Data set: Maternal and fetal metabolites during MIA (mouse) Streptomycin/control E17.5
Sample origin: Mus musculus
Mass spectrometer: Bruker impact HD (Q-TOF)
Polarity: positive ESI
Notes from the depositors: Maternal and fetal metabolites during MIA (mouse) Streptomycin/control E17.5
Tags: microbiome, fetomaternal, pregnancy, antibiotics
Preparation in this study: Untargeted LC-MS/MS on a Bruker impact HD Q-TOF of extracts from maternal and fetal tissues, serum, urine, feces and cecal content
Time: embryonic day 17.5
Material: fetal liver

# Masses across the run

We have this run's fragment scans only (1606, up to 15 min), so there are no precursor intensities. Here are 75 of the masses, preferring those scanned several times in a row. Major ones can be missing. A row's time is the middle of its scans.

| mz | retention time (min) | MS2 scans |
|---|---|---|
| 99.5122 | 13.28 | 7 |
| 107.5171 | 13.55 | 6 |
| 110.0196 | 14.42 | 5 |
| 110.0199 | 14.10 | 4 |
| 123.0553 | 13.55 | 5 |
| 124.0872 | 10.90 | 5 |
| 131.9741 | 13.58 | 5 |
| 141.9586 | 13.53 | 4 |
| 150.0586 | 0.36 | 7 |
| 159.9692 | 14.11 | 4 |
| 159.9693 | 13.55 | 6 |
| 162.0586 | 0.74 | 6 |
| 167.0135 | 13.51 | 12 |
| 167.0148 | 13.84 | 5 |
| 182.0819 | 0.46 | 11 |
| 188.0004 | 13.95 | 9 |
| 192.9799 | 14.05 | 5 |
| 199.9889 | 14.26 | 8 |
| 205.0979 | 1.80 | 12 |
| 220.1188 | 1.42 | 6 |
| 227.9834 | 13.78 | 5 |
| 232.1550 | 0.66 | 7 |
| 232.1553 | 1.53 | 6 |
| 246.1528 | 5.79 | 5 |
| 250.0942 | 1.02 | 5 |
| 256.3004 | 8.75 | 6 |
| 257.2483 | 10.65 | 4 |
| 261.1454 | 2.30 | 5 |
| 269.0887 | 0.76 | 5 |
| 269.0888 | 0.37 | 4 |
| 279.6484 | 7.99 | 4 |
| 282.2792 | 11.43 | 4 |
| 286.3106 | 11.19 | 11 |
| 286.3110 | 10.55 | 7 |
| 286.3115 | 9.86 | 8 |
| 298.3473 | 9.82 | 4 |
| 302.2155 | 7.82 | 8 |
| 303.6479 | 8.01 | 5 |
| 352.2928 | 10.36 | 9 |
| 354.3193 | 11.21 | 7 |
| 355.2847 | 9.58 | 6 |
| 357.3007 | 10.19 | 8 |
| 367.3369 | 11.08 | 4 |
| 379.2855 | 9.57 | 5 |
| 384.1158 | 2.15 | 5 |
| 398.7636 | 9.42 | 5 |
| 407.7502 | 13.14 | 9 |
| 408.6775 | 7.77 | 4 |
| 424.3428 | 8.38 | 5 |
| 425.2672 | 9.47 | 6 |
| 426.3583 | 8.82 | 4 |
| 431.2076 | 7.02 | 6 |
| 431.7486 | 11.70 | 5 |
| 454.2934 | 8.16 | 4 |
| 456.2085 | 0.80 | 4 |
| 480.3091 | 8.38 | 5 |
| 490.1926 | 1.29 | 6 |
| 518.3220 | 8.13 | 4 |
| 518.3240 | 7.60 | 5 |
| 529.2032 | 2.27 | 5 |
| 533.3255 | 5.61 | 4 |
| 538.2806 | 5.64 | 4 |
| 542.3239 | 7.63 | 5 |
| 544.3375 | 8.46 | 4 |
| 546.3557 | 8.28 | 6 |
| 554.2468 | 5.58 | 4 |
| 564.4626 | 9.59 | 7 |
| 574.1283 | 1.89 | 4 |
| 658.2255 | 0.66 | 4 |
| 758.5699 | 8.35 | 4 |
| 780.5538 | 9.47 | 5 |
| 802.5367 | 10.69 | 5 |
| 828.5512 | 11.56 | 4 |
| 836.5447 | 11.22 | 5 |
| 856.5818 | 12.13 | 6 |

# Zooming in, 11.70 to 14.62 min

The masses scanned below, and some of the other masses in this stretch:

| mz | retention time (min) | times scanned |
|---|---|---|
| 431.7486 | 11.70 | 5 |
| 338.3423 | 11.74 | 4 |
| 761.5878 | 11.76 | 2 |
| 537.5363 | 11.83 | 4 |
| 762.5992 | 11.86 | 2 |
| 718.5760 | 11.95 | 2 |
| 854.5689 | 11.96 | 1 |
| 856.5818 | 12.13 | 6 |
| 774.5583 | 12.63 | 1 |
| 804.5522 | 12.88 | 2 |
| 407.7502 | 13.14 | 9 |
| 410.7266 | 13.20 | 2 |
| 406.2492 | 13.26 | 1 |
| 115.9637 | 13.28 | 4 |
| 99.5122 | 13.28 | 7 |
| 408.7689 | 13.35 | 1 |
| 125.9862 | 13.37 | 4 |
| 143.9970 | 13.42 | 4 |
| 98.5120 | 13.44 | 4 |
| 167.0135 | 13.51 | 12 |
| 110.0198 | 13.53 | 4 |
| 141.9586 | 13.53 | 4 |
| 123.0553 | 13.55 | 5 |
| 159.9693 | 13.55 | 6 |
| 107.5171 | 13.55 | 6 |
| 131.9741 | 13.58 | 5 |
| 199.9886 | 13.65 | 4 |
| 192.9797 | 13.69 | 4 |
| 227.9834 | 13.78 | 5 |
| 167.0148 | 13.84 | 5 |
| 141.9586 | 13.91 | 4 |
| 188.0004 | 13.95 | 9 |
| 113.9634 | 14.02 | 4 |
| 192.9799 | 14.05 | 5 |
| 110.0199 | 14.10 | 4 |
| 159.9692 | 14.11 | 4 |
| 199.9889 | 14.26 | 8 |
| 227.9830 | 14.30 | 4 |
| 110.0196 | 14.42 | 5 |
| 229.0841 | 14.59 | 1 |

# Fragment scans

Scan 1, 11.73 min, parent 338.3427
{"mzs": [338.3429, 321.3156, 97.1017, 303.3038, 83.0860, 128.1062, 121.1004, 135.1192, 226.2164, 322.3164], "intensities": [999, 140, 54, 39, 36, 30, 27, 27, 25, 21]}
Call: C22H44NO+; most likely C22H43NO as [M+H]+. No structure assigned. Confidence 0.95. Class: Fatty Acyls.
Peak assignments:
- 338.3429 = precursor
- 321.3156 = C22H41O+ loss of NH3
- 303.3038 = C22H39+ loss of H2O + NH3
- 226.2164 = C14H28NO+ loss of C8H16
- 128.1062 = C7H14NO+
- 121.1004 = C9H13+
- 97.1017 = C7H13+
- 83.0860 = C6H11+

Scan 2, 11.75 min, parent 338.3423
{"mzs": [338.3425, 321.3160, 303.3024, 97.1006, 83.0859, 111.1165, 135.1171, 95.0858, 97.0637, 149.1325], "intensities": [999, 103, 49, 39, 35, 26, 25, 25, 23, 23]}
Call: C22H44NO+; most likely C22H43NO as [M+H]+. No structure assigned. Confidence 0.98. Class: Fatty Acyls.
Peak assignments:
- 338.3425 = precursor
- 321.3160 = C22H41O+ loss of NH3
- 303.3024 = C22H39+ loss of H2O + NH3
- 149.1325 = C11H17+
- 135.1171 = C10H15+
- 111.1165 = C8H15+
- 97.1006 = C7H13+
- 97.0637 = C6H9O+
- 95.0858 = C7H11+
- 83.0859 = C6H11+

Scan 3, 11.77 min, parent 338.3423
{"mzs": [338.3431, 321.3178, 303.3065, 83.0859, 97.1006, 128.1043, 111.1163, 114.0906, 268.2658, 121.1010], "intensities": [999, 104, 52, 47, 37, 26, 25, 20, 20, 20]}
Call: C22H44NO+; most likely C22H43NO as [M+H]+. No structure assigned. Confidence 0.96. Class: Fatty Acyls.
Peak assignments:
- 338.3431 = precursor
- 321.3178 = C22H41O+ loss of NH3
- 303.3065 = C22H39+ loss of H2O + NH3
- 121.1010 = C9H13+
- 114.0906 = C6H12NO+
- 111.1163 = C8H15+
- 97.1006 = C7H13+
- 83.0859 = C6H11+

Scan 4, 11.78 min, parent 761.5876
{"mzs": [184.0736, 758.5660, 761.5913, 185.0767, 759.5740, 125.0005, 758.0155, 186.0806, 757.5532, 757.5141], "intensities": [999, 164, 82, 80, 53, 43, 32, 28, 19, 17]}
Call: Tentatively the lipid PC 34:1 (C42H82NO8P, [M+H]+). What was isolated is the M+1 isotope of that ion. Confidence 0.68.

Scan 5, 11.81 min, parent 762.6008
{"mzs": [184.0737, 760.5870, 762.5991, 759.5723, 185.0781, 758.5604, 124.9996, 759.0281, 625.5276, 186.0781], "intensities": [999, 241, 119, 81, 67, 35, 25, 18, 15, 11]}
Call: PC 34:0, C42H84NO8P, [M+H]+; phosphatidylcholine by its class-specific fragments. Sum composition; the individual chains are not resolved.
Peak assignments:
- 762.5991 = precursor
- 184.0737 = C5H15NO4P+

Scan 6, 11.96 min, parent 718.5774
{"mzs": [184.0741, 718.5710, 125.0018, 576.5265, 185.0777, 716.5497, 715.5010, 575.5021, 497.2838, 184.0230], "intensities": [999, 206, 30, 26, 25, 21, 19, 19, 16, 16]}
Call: Level 3: PC O-32:1 | C40H80NO7P | [M+H]+.

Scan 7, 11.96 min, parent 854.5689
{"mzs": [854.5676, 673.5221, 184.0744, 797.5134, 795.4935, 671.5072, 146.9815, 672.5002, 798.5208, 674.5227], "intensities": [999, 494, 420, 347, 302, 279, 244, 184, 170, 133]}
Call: Tentative composition C48H82NNaO8P+. Confidence 0.58.
Peak assignments:
- 854.5676 = precursor
- 797.5134 = C45H75NaO8P+ loss of C3H7N
- 795.4935 = C45H73NaO8P+ loss of C3H9N
- 671.5072 = C45H67O4+
- 146.9815 = C2H5NaO4P+

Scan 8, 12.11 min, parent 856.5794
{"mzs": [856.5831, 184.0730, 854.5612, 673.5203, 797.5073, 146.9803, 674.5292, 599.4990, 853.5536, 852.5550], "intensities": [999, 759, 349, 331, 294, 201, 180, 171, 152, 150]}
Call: Tentatively the lipid PC 42:9 (C50H82NO8P, [M+H]+). A better scan would help confirm this. Confidence 0.64.
Peak assignments:
- 856.5831 = precursor
- 797.5073 = C47H74O8P+ loss of C3H9N
- 184.0730 = C5H15NO4P+

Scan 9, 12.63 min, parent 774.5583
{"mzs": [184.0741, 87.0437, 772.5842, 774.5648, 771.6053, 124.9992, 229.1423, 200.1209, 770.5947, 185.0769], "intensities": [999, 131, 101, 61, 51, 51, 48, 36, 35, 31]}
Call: Tentatively the lipid PC 34:2;O (C42H80NO9P, [M+H]+). Confidence 0.74.
Peak assignments:
- 774.5648 = precursor
- 229.1423 = C12H21O4+
- 124.9992 = C2H6O4P+
- 87.0437 = C4H7O2+

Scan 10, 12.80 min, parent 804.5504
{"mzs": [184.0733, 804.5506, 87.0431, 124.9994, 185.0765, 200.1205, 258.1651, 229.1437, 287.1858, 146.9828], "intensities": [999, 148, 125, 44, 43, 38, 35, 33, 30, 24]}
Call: Probably PC 38:7, C46H78NO8P, as [M+H]+. A better scan would help confirm this. Confidence 0.84.
Peak assignments:
- 804.5506 = precursor
- 184.0733 = C5H15NO4P+
- 124.9994 = C2H6O4P+
- 87.0431 = C4H7O2+

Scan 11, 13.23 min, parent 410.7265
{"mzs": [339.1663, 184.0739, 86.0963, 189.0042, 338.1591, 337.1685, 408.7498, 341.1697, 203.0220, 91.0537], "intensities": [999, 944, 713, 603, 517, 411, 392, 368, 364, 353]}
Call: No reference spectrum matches. No confident formula. By mass alone: 86.0963 C5H12N+.

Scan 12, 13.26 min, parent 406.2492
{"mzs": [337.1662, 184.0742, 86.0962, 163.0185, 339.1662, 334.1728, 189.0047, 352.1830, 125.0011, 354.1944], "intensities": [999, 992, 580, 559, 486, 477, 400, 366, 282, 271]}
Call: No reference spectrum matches. No confident formula. By mass alone: 86.0962 C5H12N+.

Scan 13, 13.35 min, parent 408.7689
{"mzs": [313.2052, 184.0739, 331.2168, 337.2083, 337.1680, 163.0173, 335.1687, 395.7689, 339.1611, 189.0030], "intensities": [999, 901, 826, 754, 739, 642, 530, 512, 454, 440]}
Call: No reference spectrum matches. No confident formula.

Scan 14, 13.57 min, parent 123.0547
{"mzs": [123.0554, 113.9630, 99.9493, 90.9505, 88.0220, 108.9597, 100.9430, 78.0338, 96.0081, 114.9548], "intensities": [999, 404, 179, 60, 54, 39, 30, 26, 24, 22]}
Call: Tentative composition C6H7N2O+.

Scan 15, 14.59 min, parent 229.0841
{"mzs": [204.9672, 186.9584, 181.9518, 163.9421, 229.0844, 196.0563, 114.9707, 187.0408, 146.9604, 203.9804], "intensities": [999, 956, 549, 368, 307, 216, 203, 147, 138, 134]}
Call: Tentative composition C14H13O3+. The call may need more than this one scan. Much of the strong signal is not assigned to this ion.

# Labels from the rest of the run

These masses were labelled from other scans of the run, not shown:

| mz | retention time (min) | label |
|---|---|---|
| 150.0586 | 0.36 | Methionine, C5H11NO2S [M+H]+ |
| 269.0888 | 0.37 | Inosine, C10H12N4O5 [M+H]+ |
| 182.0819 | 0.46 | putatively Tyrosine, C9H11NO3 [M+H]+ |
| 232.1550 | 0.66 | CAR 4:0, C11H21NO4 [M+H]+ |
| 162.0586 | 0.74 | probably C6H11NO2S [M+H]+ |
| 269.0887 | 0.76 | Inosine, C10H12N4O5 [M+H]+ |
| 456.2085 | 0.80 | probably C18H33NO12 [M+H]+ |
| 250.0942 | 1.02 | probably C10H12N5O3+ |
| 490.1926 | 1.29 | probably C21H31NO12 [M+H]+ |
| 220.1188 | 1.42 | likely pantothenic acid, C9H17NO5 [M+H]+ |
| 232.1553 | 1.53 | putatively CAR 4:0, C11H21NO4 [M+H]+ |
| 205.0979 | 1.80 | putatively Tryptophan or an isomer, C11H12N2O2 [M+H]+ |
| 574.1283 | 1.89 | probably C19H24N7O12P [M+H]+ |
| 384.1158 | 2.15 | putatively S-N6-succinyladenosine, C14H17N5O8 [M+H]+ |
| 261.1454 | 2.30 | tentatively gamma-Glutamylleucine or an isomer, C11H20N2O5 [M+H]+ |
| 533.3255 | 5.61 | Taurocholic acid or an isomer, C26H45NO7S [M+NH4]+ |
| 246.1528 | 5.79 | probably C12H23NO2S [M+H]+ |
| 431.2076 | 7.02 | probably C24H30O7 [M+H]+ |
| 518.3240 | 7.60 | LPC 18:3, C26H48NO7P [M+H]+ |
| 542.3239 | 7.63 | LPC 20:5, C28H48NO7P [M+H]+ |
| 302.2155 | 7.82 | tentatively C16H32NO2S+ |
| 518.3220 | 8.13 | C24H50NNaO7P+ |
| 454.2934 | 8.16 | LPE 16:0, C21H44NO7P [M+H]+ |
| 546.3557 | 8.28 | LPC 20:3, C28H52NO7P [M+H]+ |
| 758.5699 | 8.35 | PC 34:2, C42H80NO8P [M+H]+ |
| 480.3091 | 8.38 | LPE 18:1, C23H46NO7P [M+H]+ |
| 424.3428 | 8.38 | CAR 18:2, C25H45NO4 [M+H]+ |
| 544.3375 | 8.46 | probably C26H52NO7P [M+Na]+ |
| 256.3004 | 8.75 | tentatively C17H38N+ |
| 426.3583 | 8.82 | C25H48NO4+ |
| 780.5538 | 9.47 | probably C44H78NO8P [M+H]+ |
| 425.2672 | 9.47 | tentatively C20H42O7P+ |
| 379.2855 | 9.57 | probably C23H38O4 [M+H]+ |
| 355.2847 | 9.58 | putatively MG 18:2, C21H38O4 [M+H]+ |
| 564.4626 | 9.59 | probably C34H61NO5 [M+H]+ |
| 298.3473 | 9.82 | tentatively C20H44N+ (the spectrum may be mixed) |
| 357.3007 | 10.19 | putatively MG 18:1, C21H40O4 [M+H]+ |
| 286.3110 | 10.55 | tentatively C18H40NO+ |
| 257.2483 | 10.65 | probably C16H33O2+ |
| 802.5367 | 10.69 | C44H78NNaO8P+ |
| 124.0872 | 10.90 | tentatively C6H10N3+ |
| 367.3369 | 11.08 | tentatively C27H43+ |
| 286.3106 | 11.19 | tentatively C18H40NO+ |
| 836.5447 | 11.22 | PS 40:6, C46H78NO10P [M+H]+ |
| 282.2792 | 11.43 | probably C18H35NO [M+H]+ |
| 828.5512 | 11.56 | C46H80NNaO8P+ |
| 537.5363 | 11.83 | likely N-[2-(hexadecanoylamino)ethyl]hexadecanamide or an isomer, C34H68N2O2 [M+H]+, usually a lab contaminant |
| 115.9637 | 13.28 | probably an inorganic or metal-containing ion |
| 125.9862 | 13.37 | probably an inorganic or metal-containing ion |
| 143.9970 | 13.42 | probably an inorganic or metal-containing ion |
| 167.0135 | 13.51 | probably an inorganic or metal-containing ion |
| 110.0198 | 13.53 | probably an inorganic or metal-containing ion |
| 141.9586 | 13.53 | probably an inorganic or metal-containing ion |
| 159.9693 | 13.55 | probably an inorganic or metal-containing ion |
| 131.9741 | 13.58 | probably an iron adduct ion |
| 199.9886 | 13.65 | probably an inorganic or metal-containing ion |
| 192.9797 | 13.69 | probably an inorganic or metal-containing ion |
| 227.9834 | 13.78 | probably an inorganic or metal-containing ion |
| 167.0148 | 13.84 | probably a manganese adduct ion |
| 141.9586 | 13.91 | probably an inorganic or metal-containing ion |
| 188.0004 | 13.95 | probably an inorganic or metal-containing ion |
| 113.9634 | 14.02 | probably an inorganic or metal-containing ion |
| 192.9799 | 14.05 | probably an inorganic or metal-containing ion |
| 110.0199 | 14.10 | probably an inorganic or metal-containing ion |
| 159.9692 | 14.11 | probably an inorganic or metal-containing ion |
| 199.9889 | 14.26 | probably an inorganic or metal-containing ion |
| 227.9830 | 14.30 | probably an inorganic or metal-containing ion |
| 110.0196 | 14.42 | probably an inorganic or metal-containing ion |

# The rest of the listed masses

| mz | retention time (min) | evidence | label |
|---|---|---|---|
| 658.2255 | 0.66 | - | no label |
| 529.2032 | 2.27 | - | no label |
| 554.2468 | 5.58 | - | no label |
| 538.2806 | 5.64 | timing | probably [M+Na]+ of the molecule that gives 533.3255 (Taurocholic acid or an isomer) |
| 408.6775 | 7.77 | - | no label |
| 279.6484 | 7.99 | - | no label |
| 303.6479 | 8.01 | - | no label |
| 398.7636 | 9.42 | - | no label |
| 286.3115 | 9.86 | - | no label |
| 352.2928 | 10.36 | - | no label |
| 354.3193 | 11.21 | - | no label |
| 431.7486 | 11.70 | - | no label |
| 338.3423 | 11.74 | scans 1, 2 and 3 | probably C22H43NO [M+H]+ |
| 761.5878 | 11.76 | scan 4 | perhaps an isotope peak of C42H83NO8P+ |
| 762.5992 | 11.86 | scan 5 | PC 34:0, C42H84NO8P [M+H]+ |
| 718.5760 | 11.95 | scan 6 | PC O-32:1, C40H80NO7P [M+H]+ |
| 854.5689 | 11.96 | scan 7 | tentatively C48H82NNaO8P+ |
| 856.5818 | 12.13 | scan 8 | tentatively PC 42:9, C50H82NO8P [M+H]+ |
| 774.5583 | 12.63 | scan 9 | tentatively PC 34:2;O, C42H80NO9P [M+H]+ |
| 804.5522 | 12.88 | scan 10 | likely PC 38:7, C46H78NO8P [M+H]+ |
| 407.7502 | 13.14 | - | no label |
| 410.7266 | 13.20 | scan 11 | no label |
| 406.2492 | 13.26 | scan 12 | no label |
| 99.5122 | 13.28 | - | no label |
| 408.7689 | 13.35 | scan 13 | no label |
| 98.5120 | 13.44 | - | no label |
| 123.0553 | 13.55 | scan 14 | tentatively C6H7N2O+ |
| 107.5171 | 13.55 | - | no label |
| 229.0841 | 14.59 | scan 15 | tentatively C14H13O3+ (the spectrum may be mixed) |

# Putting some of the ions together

- At 5.61 min, 2 masses probably come from one molecule, Taurocholic acid or an isomer (C26H45NO7S): 533.3255 [M+NH4]+ and 538.2806 [M+Na]+.